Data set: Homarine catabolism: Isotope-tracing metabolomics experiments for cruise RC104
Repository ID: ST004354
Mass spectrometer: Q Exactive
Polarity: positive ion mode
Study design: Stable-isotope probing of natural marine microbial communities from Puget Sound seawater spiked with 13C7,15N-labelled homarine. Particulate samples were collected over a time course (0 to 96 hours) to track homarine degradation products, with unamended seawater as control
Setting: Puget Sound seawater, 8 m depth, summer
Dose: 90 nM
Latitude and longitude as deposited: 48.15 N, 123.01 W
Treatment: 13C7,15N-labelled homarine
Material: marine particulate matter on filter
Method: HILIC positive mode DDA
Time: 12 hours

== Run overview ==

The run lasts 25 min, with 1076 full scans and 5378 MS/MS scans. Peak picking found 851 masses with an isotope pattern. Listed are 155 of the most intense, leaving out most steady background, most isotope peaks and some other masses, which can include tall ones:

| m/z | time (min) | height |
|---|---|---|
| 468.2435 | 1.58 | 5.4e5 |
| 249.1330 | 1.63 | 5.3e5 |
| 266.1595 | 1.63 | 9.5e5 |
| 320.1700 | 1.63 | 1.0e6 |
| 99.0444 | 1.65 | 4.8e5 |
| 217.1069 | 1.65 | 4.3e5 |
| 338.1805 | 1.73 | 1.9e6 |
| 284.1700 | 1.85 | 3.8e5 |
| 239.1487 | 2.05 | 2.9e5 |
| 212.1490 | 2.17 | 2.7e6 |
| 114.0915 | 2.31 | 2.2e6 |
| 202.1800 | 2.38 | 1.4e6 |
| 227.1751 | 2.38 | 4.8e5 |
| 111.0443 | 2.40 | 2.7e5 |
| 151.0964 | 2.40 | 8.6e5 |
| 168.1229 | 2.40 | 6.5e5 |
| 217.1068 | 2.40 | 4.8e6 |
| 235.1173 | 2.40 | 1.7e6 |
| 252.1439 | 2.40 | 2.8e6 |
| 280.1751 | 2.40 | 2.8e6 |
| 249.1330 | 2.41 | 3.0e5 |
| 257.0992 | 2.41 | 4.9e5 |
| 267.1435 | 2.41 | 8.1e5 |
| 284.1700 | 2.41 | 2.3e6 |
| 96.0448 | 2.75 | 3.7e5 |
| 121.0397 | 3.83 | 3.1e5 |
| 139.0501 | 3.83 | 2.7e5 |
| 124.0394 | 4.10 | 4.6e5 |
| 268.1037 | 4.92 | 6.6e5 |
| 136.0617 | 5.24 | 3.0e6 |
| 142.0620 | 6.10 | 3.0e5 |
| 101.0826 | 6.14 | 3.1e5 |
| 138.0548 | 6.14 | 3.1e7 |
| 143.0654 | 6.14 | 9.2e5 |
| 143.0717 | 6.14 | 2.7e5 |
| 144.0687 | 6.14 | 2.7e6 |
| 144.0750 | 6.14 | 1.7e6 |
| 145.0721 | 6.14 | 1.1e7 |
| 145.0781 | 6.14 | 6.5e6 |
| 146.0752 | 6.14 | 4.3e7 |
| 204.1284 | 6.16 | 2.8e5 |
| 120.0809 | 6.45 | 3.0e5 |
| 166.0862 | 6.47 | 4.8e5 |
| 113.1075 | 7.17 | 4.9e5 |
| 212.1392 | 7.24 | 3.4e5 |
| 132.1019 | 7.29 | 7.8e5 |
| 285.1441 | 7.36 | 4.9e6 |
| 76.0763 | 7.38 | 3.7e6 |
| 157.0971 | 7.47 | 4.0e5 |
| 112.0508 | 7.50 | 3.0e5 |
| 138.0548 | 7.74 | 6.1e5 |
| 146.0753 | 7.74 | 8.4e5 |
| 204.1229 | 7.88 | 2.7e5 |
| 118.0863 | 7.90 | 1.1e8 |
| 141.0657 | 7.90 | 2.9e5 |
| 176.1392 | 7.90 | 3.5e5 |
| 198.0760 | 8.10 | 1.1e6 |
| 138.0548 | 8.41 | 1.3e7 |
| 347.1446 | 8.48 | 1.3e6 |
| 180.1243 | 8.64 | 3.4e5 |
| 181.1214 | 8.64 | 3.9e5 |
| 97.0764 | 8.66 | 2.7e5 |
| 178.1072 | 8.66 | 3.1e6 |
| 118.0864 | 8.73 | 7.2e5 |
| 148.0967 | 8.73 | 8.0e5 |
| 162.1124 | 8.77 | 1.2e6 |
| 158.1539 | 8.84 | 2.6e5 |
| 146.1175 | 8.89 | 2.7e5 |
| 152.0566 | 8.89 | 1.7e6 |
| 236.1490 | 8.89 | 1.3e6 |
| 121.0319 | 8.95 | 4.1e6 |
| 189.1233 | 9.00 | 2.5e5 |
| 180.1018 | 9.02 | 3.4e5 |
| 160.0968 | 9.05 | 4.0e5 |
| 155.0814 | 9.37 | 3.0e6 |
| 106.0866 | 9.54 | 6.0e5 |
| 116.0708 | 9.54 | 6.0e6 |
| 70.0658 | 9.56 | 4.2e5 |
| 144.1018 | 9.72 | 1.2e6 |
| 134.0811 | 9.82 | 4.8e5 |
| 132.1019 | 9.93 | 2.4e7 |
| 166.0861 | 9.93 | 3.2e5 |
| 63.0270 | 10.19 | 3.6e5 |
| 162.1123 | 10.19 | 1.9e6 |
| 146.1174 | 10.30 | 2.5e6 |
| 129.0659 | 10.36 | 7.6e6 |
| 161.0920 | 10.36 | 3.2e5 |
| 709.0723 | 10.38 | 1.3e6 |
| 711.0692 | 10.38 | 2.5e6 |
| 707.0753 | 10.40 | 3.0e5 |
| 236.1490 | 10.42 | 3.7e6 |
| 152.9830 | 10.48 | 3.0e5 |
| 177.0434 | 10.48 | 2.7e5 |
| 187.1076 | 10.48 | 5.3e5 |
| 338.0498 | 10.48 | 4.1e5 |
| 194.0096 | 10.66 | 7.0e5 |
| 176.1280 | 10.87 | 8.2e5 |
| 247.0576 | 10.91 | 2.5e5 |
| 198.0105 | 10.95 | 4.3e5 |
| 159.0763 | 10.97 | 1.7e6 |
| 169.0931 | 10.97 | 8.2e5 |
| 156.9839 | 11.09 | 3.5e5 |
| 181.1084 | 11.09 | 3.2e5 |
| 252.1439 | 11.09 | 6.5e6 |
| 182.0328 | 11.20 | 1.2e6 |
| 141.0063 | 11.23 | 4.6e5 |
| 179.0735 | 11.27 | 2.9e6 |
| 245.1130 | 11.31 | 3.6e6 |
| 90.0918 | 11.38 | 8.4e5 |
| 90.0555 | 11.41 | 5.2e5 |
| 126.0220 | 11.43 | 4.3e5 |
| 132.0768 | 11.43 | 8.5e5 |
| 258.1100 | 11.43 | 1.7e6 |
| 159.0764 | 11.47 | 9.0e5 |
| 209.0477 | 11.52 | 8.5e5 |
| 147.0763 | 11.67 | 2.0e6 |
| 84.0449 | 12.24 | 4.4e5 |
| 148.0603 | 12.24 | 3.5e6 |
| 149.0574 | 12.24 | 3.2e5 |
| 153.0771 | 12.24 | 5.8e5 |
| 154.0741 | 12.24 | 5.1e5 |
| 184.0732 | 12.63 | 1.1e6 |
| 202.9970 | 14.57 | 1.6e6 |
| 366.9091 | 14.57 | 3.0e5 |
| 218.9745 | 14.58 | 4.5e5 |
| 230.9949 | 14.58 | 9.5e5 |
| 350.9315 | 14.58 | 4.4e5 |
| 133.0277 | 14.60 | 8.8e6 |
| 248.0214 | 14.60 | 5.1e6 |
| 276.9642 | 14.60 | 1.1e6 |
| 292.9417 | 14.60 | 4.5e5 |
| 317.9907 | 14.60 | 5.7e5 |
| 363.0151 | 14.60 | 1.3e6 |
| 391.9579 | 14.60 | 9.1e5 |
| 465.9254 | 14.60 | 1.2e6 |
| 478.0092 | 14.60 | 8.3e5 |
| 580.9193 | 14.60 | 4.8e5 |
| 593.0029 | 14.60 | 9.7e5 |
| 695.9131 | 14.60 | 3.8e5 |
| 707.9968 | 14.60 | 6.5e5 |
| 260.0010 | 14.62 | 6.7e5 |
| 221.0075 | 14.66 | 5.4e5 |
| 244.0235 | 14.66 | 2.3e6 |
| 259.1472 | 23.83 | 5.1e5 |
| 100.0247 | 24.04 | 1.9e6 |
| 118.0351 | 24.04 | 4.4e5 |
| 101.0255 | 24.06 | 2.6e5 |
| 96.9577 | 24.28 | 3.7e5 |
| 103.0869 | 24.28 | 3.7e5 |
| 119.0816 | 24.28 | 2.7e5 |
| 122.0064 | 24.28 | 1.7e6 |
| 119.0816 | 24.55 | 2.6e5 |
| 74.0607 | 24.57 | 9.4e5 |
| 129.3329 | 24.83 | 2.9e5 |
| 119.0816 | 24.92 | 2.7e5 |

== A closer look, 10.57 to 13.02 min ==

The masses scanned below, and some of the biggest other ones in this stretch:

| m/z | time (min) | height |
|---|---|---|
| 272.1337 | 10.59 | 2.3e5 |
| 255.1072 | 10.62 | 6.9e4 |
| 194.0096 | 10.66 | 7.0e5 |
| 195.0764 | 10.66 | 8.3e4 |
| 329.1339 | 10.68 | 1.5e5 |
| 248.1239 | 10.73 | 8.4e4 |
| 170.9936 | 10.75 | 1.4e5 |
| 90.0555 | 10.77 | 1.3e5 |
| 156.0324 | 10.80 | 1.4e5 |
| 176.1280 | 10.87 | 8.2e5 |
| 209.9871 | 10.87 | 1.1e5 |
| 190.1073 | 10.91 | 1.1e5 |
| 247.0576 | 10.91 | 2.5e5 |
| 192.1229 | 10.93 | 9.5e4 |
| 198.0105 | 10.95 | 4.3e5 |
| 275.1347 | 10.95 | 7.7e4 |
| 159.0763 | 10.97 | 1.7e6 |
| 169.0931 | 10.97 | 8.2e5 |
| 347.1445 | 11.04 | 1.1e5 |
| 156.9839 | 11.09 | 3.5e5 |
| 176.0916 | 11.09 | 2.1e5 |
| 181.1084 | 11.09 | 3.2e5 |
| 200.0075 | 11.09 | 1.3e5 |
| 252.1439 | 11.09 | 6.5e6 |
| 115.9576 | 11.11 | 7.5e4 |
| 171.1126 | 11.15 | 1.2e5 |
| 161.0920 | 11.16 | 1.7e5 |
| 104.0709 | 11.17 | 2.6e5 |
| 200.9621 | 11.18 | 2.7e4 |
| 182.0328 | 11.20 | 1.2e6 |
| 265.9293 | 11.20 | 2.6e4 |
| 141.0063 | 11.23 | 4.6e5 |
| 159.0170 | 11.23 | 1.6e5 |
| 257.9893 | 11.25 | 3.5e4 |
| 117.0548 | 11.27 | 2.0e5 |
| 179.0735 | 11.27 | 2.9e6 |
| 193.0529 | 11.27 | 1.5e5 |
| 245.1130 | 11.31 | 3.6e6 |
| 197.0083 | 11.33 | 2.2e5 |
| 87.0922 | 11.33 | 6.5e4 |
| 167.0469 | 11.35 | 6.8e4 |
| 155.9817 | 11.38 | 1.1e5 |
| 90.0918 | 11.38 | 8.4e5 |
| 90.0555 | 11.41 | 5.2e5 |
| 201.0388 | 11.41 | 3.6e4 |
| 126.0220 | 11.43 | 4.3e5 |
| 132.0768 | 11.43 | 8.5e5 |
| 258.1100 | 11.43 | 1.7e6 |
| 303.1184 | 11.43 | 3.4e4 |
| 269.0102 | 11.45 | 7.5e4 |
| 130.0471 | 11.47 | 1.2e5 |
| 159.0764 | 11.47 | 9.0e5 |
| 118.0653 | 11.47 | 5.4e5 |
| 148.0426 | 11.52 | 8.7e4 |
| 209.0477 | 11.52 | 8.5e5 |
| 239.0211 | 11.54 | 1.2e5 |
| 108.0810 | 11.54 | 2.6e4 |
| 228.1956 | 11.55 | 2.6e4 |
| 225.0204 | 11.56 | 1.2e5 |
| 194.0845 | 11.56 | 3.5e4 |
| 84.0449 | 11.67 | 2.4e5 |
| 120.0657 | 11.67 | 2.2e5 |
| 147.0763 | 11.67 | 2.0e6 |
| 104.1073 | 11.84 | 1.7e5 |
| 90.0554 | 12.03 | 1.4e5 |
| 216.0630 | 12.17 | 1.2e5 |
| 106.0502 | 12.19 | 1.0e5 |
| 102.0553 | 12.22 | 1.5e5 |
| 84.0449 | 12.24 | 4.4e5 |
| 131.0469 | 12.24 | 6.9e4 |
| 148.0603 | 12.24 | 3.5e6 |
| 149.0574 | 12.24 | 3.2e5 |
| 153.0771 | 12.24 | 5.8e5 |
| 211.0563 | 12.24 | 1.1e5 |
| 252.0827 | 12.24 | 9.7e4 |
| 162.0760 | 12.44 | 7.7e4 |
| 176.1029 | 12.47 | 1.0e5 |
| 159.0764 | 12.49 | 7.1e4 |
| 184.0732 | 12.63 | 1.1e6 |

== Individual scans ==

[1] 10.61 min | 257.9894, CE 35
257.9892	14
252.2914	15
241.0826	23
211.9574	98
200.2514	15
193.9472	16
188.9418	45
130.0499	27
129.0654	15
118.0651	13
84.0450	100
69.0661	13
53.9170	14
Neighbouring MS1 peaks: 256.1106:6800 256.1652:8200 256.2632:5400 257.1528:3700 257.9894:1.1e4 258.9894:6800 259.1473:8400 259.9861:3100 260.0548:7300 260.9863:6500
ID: No confident match or formula.

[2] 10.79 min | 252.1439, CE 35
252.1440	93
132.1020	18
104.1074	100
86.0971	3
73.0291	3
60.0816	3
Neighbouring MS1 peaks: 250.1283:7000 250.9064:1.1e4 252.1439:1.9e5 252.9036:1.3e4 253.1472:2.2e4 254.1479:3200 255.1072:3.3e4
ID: Ion formula probably C10H22NO6+.
Fragment ions: 104.1074 = C5H14NO+; 132.1020 = C6H14NO2+; 252.1440 = C10H22NO6+ precursor

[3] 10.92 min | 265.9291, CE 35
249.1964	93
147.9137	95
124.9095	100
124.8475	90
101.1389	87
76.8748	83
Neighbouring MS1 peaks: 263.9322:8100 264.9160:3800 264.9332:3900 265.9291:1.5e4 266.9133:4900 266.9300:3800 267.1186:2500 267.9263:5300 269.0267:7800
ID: Likely inorganic or metal-containing ion.

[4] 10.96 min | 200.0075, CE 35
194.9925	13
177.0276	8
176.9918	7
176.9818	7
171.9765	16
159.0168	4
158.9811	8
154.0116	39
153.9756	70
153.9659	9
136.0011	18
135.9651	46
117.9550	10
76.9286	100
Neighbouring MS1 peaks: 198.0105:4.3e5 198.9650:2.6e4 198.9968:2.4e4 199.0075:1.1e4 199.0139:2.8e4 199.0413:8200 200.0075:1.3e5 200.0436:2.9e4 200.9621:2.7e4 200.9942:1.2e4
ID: Likely inorganic or metal-containing ion.

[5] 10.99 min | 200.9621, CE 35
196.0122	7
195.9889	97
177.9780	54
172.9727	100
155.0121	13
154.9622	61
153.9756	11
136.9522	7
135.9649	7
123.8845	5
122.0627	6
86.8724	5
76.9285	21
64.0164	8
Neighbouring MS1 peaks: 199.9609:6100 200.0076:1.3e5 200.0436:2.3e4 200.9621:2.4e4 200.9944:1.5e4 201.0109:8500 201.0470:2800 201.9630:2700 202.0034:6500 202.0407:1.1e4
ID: Likely inorganic or metal-containing ion. The spectrum may be mixed.

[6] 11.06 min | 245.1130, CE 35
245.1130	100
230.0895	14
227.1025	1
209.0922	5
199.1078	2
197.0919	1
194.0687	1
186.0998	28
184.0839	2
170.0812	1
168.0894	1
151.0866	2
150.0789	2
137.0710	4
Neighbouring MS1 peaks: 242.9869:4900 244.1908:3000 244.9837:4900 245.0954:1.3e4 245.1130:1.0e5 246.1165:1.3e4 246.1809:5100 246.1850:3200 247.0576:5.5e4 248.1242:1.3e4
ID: Likely Palythine, COC1=C(NCC(=O)O)CC(O)(CO)CC1=N (C10H16N2O5, [M+H]+). Likely class: Carboxylic acids and derivatives.
Fragment ions: 137.0710 = C7H9N2O+; 151.0866 = C8H11N2O+; 197.0919 = C9H13N2O3+; 199.1078 = C9H15N2O3+; 209.0922 = C10H13N2O3+; 230.0895 = C9H14N2O5+•; 245.1130 = C10H17N2O5+ precursor
Ranked candidates for C10H16N2O5 [M+H]+: Palythine, COC1=C(NCC(=O)O)CC(O)(CO)CC1=N, p=79%; other, p=21%

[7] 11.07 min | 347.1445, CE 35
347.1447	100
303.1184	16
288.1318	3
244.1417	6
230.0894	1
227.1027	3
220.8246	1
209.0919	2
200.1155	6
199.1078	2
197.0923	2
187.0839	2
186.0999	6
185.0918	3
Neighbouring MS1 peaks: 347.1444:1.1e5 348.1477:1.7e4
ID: Likely Porphyra-334, COC1=C(NC(C(=O)O)C(C)O)CC(O)(CO)CC1=NCC(=O)O (C14H22N2O8, [M+H]+). Likely class: Carboxylic acids and derivatives.
Fragment ions: 185.0918 = C8H13N2O3+; 197.0923 = C9H13N2O3+; 199.1078 = C9H15N2O3+; 209.0919 = C10H13N2O3+; 227.1027 = C10H15N2O4+; 288.1318 = C12H20N2O6+•; 347.1447 = C14H23N2O8+ precursor
Ranked candidates for C14H22N2O8 [M+H]+: Porphyra-334, COC1=C(NC(C(=O)O)C(C)O)CC(O)(CO)CC1=NCC(=O)O, p=79%; other, p=21%

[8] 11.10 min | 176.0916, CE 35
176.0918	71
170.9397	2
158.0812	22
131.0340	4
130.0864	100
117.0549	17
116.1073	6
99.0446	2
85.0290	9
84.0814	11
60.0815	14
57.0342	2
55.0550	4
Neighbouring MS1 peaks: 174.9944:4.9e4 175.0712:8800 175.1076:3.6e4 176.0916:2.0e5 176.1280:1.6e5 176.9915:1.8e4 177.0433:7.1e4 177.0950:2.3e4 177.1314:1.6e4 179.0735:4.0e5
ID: C7H14NO4+; most likely C7H13NO4 as [M+H]+. No structure assigned. Likely class: Carboxylic acids and derivatives.
Fragment ions: 60.0815 = C3H10N+; 84.0814 = C5H10N+; 85.0290 = C4H5O2+; 117.0549 = C5H9O3+; 130.0864 = C6H12NO2+; 131.0340 = C5H7O4+; 158.0812 = C7H12NO3+; 176.0918 = C7H14NO4+ precursor
Ranked candidates for C7H13NO4 [M+H]+: 2-(dimethylamino)pentanedioic acid, CN(C)C(CCC(=O)O)C(=O)O, p=19%; 2-(ethylamino)pentanedioic acid, CCNC(CCC(=O)O)C(=O)O, p=3%; other, p=78%

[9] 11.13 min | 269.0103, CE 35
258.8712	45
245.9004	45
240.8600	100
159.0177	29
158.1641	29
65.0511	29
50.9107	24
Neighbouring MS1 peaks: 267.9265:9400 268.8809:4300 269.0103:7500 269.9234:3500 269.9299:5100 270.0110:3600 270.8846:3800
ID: Likely inorganic or metal-containing ion.

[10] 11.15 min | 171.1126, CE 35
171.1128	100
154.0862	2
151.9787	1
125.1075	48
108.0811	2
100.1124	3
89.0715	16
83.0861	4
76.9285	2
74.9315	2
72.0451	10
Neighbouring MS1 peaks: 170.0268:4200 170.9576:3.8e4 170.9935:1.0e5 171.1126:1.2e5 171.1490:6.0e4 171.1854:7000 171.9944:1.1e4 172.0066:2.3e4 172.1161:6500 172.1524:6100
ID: C8H15N2O2+; most likely C8H14N2O2 as [M+H]+. No structure assigned. Likely class: Carboxylic acids and derivatives. The spectrum may be mixed.
Fragment ions: 72.0451 = C3H6NO+; 83.0861 = C6H11+; 89.0715 = C3H9N2O+; 100.1124 = C6H14N+; 125.1075 = C7H13N2+; 154.0862 = C8H12NO2+; 171.1128 = C8H15N2O2+ precursor

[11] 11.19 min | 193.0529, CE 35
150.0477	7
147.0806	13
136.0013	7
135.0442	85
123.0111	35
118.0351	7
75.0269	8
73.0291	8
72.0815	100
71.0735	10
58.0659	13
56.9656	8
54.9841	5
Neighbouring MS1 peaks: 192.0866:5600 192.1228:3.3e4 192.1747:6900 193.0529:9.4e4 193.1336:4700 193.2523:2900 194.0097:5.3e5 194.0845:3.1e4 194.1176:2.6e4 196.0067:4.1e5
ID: Ion formula C7H13O4S+; adduct and structure open. This scan alone may not settle the call. Some main peaks are unassigned, so the spectrum may be mixed.

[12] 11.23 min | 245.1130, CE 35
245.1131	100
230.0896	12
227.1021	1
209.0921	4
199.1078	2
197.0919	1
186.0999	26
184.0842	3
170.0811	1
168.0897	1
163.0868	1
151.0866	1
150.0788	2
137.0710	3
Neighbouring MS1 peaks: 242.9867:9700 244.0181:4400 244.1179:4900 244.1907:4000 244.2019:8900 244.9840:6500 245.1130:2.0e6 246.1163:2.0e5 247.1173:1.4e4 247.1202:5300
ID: Likely Palythine, COC1=C(NCC(=O)O)CC(O)(CO)CC1=N (C10H16N2O5, [M+H]+). Likely class: Carboxylic acids and derivatives.
Fragment ions: 137.0710 = C7H9N2O+; 151.0866 = C8H11N2O+; 197.0919 = C9H13N2O3+; 199.1078 = C9H15N2O3+; 209.0921 = C10H13N2O3+; 230.0896 = C9H14N2O5+•; 245.1131 = C10H17N2O5+ precursor
Ranked candidates for C10H16N2O5 [M+H]+: Palythine, COC1=C(NCC(=O)O)CC(O)(CO)CC1=N, p=79%; other, p=21%

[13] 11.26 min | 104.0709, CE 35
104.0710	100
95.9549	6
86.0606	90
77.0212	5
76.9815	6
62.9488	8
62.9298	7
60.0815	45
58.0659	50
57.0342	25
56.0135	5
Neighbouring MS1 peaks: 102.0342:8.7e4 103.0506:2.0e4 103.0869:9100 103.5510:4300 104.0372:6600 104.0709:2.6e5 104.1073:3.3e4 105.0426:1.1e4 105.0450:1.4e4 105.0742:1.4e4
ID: Likely 3-aminoisobutanoic acid, CC(CN)C(=O)O (C4H9NO2, [M+H]+).
Fragment ions: 56.0135 = C2H2NO+; 57.0342 = C3H5O+; 58.0659 = C3H8N+; 60.0815 = C3H10N+; 86.0606 = C4H8NO+; 104.0710 = C4H10NO2+ precursor
Ranked candidates for C4H9NO2 [M+H]+: 3-aminoisobutanoic acid, CC(CN)C(=O)O, p=76%; other, p=24%

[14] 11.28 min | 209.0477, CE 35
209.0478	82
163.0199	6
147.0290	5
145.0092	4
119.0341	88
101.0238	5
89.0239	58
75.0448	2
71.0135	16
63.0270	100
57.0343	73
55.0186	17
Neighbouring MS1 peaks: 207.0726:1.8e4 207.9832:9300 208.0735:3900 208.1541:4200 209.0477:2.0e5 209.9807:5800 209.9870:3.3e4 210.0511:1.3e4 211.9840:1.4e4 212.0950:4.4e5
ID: Ion formula probably C7H13O5S+.
Fragment ions: 55.0186 = C3H3O+; 57.0343 = C3H5O+; 63.0270 = C2H7S+; 71.0135 = C3H3O2+; 89.0239 = C3H5O3+; 101.0238 = C4H5O3+; 119.0341 = C4H7O4+; 147.0290 = C5H7O5+; 209.0478 = C7H13O5S+ precursor
Ranked candidates for C7H13O5S [M]+: C[S+](C)CC(C(=O)O)C(O)C(=O)O (in silico), p=9%; C[S+](C)CC(O)C(O)C(=O)C(=O)O (in silico), p=7%; other, p=84%

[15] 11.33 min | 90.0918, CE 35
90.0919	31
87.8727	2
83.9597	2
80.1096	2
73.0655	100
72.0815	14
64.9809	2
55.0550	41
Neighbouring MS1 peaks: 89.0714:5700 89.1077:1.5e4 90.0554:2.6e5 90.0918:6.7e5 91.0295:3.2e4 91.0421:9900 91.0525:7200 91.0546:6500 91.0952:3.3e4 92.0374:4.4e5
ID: Losses from the precursor: NH3 to 73.0655, H2O to 72.0815, H2O + NH3 to 55.0550.

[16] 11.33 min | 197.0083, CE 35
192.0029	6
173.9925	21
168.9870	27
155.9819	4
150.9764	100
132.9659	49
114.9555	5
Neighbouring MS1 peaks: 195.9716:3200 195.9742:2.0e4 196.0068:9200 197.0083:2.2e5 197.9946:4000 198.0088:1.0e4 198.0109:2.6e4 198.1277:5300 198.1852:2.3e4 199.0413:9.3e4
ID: Likely inorganic or metal-containing ion.

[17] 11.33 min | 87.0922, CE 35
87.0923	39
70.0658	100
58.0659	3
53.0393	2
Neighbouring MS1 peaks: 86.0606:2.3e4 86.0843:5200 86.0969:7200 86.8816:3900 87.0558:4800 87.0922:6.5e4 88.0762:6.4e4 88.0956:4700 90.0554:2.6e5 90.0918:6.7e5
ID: C4H11N2+; most likely C4H10N2 as [M+H]+. No structure assigned.
Fragment ions: 70.0658 = C4H8N+; 87.0923 = C4H11N2+ precursor
Ranked candidates for C4H10N2 [M+H]+: 2-methylprop-1-ene-1,1-diamine, CC(C)=C(N)N, p=11%; 1-imino-2-methylpropan-2-amine, CC(C)(N)C=N, p=4%; but-3-ene-1,1-diamine, C=CCC(N)N, p=4%; 2-(methylideneamino)propan-2-amine, C=NC(C)(C)N, p=4%; pyrrolidin-3-amine, NC1CCNC1, p=3%; other, p=74%

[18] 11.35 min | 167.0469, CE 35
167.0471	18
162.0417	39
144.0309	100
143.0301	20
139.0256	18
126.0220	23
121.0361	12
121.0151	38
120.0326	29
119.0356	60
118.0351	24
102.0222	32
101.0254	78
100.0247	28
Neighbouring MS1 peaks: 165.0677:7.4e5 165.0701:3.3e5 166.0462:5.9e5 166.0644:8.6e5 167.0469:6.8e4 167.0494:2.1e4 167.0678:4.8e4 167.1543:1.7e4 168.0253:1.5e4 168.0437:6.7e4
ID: Not annotated. The spectrum may be mixed.

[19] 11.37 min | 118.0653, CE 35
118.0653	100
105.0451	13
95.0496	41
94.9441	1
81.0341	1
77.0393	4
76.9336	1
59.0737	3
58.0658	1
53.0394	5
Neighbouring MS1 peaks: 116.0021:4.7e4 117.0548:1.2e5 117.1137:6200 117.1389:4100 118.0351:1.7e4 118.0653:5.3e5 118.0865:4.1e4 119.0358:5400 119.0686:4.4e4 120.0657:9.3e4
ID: Ion formula probably C8H8N+.

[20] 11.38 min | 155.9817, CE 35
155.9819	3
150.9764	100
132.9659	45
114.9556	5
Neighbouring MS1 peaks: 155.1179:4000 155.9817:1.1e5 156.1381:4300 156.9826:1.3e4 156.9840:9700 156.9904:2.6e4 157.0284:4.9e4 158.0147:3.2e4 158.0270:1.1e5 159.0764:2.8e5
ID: Likely inorganic or metal-containing ion.

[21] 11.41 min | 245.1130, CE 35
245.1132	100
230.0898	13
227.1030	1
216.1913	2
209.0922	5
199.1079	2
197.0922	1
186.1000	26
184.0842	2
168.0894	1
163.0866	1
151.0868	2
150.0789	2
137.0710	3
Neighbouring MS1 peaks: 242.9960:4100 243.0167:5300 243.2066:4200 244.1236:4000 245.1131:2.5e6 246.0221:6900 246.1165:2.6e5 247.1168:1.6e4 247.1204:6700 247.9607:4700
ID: Likely Palythine, COC1=C(NCC(=O)O)CC(O)(CO)CC1=N (C10H16N2O5, [M+H]+). Likely class: Carboxylic acids and derivatives.
Fragment ions: 137.0710 = C7H9N2O+; 151.0868 = C8H11N2O+; 197.0922 = C9H13N2O3+; 199.1079 = C9H15N2O3+; 209.0922 = C10H13N2O3+; 230.0898 = C9H14N2O5+•; 245.1132 = C10H17N2O5+ precursor
Ranked candidates for C10H16N2O5 [M+H]+: Palythine, COC1=C(NCC(=O)O)CC(O)(CO)CC1=N, p=79%; other, p=21%

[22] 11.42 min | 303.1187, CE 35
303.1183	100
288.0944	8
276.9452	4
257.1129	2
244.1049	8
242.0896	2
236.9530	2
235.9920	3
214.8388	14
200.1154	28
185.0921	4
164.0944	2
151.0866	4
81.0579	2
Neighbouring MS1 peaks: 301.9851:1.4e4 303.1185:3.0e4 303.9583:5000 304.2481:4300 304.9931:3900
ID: C12H19N2O7+; most likely C12H18N2O7 as [M+H]+. No structure assigned.

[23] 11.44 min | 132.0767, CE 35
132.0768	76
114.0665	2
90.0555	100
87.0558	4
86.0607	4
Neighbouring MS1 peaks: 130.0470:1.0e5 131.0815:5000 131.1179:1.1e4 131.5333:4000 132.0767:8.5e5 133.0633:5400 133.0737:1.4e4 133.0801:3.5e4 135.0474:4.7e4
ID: Likely Creatine, CN(CC(=O)O)C(=N)N (C4H9N3O2, [M+H]+). Likely class: Carboxylic acids and derivatives.
Fragment ions: 90.0555 = C3H8NO2+; 132.0768 = C4H10N3O2+ precursor
Ranked candidates for C4H9N3O2 [M+H]+: Creatine, CN(CC(=O)O)C(=N)N, p=85%; other, p=15%

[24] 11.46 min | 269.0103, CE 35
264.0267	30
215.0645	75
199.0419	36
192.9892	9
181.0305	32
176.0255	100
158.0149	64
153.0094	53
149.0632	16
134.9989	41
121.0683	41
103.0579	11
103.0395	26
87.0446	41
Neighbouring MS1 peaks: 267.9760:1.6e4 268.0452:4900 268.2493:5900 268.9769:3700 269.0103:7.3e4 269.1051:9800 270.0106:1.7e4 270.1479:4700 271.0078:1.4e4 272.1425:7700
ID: Likely metal adduct ion.

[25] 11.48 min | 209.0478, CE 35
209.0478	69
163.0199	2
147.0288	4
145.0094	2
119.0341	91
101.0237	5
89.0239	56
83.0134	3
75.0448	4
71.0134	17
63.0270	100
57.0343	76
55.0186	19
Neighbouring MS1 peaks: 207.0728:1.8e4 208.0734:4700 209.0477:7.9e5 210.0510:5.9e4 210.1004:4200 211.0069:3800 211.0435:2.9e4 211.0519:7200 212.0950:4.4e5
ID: Ion formula probably C7H13O5S+.
Fragment ions: 55.0186 = C3H3O+; 57.0343 = C3H5O+; 63.0270 = C2H7S+; 71.0134 = C3H3O2+; 89.0239 = C3H5O3+; 101.0237 = C4H5O3+; 119.0341 = C4H7O4+; 147.0288 = C5H7O5+; 209.0478 = C7H13O5S+ precursor
Ranked candidates for C7H13O5S [M]+: C[S+](C)CC(C(=O)O)C(O)C(=O)O (in silico), p=9%; C[S+](C)CC(O)C(O)C(=O)C(=O)O (in silico), p=7%; other, p=84%

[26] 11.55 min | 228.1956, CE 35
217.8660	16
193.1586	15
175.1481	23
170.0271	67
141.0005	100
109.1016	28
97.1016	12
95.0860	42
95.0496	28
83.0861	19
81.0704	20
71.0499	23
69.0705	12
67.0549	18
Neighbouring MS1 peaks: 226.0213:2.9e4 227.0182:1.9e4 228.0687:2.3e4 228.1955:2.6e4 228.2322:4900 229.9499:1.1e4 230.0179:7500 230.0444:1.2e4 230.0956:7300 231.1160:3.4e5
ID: Ion formula C13H26NO2+; adduct and structure open. The spectrum may be mixed.
Fragment ions: 67.0549 = C5H7+; 69.0705 = C5H9+; 71.0499 = C4H7O+; 81.0704 = C6H9+; 83.0861 = C6H11+; 95.0496 = C6H7O+; 95.0860 = C7H11+; 97.1016 = C7H13+; 109.1016 = C8H13+; 175.1481 = C13H19+; 193.1586 = C13H21O+

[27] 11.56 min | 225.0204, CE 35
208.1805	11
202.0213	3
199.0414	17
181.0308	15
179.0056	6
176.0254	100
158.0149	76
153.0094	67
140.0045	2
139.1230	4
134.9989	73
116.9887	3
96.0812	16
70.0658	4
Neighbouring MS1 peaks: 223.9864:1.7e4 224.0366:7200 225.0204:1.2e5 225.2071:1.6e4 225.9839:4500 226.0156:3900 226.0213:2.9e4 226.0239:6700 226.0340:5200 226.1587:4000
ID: Losses from the precursor: CO2 to 181.0308.

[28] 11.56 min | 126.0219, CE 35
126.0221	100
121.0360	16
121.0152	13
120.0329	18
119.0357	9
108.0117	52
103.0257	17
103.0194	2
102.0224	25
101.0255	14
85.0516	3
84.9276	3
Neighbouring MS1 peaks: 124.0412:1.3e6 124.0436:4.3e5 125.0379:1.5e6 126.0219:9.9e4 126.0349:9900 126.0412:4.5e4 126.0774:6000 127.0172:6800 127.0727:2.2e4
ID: Best structure, with high confidence: Taurine, NCCS(=O)(=O)O (C2H7NO3S, [M+H]+).

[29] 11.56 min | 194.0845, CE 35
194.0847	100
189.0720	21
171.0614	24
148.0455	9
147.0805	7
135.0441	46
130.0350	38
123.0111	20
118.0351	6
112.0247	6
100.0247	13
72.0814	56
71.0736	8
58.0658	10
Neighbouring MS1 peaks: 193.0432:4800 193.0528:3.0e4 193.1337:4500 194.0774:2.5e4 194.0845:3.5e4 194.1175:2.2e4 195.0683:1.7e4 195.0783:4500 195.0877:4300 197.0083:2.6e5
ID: Ion formula probably C7H16NO3S+. This scan alone may not settle the call. The spectrum may be mixed.

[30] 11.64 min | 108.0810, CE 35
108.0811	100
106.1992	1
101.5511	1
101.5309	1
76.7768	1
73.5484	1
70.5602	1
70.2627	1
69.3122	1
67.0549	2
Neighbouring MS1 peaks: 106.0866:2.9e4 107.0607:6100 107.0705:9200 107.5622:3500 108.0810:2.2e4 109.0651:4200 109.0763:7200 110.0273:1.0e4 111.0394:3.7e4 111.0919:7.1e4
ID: Ion formula probably C7H10N+. May be an in-source fragment.

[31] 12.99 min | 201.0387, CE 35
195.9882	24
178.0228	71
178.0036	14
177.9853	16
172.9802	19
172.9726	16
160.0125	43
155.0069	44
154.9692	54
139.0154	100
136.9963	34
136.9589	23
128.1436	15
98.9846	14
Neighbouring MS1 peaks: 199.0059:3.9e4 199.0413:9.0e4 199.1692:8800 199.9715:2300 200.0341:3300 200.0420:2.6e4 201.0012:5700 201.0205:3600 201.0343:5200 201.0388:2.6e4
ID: No annotation.

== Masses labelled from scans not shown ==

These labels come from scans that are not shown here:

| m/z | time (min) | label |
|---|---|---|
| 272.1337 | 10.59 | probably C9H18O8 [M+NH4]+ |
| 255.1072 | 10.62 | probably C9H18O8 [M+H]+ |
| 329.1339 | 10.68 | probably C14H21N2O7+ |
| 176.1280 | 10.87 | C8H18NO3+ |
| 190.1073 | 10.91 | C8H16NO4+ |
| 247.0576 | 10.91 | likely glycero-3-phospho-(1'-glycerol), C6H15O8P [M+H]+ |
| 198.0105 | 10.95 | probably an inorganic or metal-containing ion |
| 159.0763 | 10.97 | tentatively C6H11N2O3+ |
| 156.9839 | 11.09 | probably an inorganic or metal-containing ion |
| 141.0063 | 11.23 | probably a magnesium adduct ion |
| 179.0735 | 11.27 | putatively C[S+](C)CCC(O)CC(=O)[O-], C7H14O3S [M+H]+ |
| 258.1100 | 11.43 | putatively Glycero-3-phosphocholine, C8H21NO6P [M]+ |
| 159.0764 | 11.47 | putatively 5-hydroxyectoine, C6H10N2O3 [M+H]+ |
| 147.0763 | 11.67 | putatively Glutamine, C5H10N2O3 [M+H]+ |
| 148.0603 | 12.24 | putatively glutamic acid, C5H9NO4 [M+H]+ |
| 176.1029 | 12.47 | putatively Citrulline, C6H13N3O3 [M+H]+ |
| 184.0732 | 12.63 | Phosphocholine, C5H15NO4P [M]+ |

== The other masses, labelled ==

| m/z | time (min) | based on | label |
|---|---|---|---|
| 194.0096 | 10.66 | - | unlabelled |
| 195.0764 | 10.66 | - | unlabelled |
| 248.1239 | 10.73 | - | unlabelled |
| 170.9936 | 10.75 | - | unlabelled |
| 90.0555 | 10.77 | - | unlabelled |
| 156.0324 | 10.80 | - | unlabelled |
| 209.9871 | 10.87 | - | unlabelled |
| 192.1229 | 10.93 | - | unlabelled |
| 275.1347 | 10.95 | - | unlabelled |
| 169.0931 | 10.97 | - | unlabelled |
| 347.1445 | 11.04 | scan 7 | likely Porphyra-334, C14H22N2O8 [M+H]+ |
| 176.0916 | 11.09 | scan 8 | probably C7H13NO4 [M+H]+ |
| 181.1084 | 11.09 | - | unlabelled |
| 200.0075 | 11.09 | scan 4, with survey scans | probably an isotope peak of 198.0105 |
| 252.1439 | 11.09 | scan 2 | tentatively C10H22NO6+ |
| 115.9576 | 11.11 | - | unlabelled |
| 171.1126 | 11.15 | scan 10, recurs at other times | probably C8H14N2O2 [M+H]+ (the spectrum may be mixed) (perhaps background, or a peak's tail) |
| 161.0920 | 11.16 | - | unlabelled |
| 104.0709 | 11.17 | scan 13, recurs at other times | likely 3-aminoisobutanoic acid, C4H9NO2 [M+H]+ (perhaps background, or a peak's tail) |
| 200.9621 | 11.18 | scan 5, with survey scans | probably an isotope peak of 198.9650 |
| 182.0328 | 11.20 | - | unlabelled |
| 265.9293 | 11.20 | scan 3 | probably an inorganic or metal-containing ion |
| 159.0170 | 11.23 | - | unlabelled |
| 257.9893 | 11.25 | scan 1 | unlabelled |
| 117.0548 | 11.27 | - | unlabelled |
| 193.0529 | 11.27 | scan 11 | probably C7H13O4S+ (the spectrum may be mixed) |
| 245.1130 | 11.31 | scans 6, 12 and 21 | likely Palythine, C10H16N2O5 [M+H]+ |
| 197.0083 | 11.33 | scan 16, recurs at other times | probably an inorganic or metal-containing ion (perhaps background, or a peak's tail) |
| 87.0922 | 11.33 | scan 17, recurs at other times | probably C4H10N2 [M+H]+ (perhaps background, or a peak's tail) |
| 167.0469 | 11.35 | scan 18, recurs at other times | unlabelled (perhaps background, or a peak's tail) |
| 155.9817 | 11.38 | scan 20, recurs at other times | probably an inorganic or metal-containing ion (perhaps background, or a peak's tail) |
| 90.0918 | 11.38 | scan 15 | unlabelled |
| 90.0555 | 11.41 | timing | probably an in-source fragment of the molecule that gives 132.0768 (likely Creatine) |
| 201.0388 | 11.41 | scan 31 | unlabelled |
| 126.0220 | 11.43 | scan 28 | likely Taurine, C2H7NO3S [M+H]+ |
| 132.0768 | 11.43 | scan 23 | likely Creatine, C4H9N3O2 [M+H]+ |
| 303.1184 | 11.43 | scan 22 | probably C12H18N2O7 [M+H]+ |
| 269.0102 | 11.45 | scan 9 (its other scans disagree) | probably an inorganic or metal-containing ion |
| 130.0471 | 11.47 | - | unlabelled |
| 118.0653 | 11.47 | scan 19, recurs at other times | tentatively C8H8N+ (perhaps background, or a peak's tail) |
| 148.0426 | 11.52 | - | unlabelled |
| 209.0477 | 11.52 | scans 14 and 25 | tentatively C7H13O5S+ |
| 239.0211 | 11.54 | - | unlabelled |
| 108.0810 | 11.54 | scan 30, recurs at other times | tentatively C7H10N+ (perhaps background, or a peak's tail) |
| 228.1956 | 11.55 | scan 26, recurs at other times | C13H26NO2+ (the spectrum may be mixed) (perhaps background, or a peak's tail) |
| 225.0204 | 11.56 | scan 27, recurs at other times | unlabelled (perhaps background, or a peak's tail) |
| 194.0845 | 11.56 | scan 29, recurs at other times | tentatively C7H16NO3S+ (the spectrum may be mixed) (perhaps background, or a peak's tail) |
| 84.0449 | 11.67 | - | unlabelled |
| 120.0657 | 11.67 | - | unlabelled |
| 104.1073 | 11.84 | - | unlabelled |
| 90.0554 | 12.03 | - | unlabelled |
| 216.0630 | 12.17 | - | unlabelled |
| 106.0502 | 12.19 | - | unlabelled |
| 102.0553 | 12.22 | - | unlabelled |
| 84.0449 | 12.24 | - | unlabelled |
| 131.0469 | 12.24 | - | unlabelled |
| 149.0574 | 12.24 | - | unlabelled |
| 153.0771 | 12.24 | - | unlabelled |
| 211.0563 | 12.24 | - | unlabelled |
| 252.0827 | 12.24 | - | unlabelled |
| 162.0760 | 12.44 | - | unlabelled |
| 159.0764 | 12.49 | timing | probably [M+H-NH3]+ of the molecule that gives 176.1029 (putatively Citrulline) |

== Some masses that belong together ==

- At 11.43 min, 2 masses probably come from one molecule, likely Creatine (C4H9N3O2): 132.0768 [M+H]+ and 90.0555 fragment.
- At 12.47 min, 2 masses probably come from one molecule, putatively Citrulline (C6H13N3O3): 176.1029 [M+H]+ and 159.0764 [M+H-NH3]+.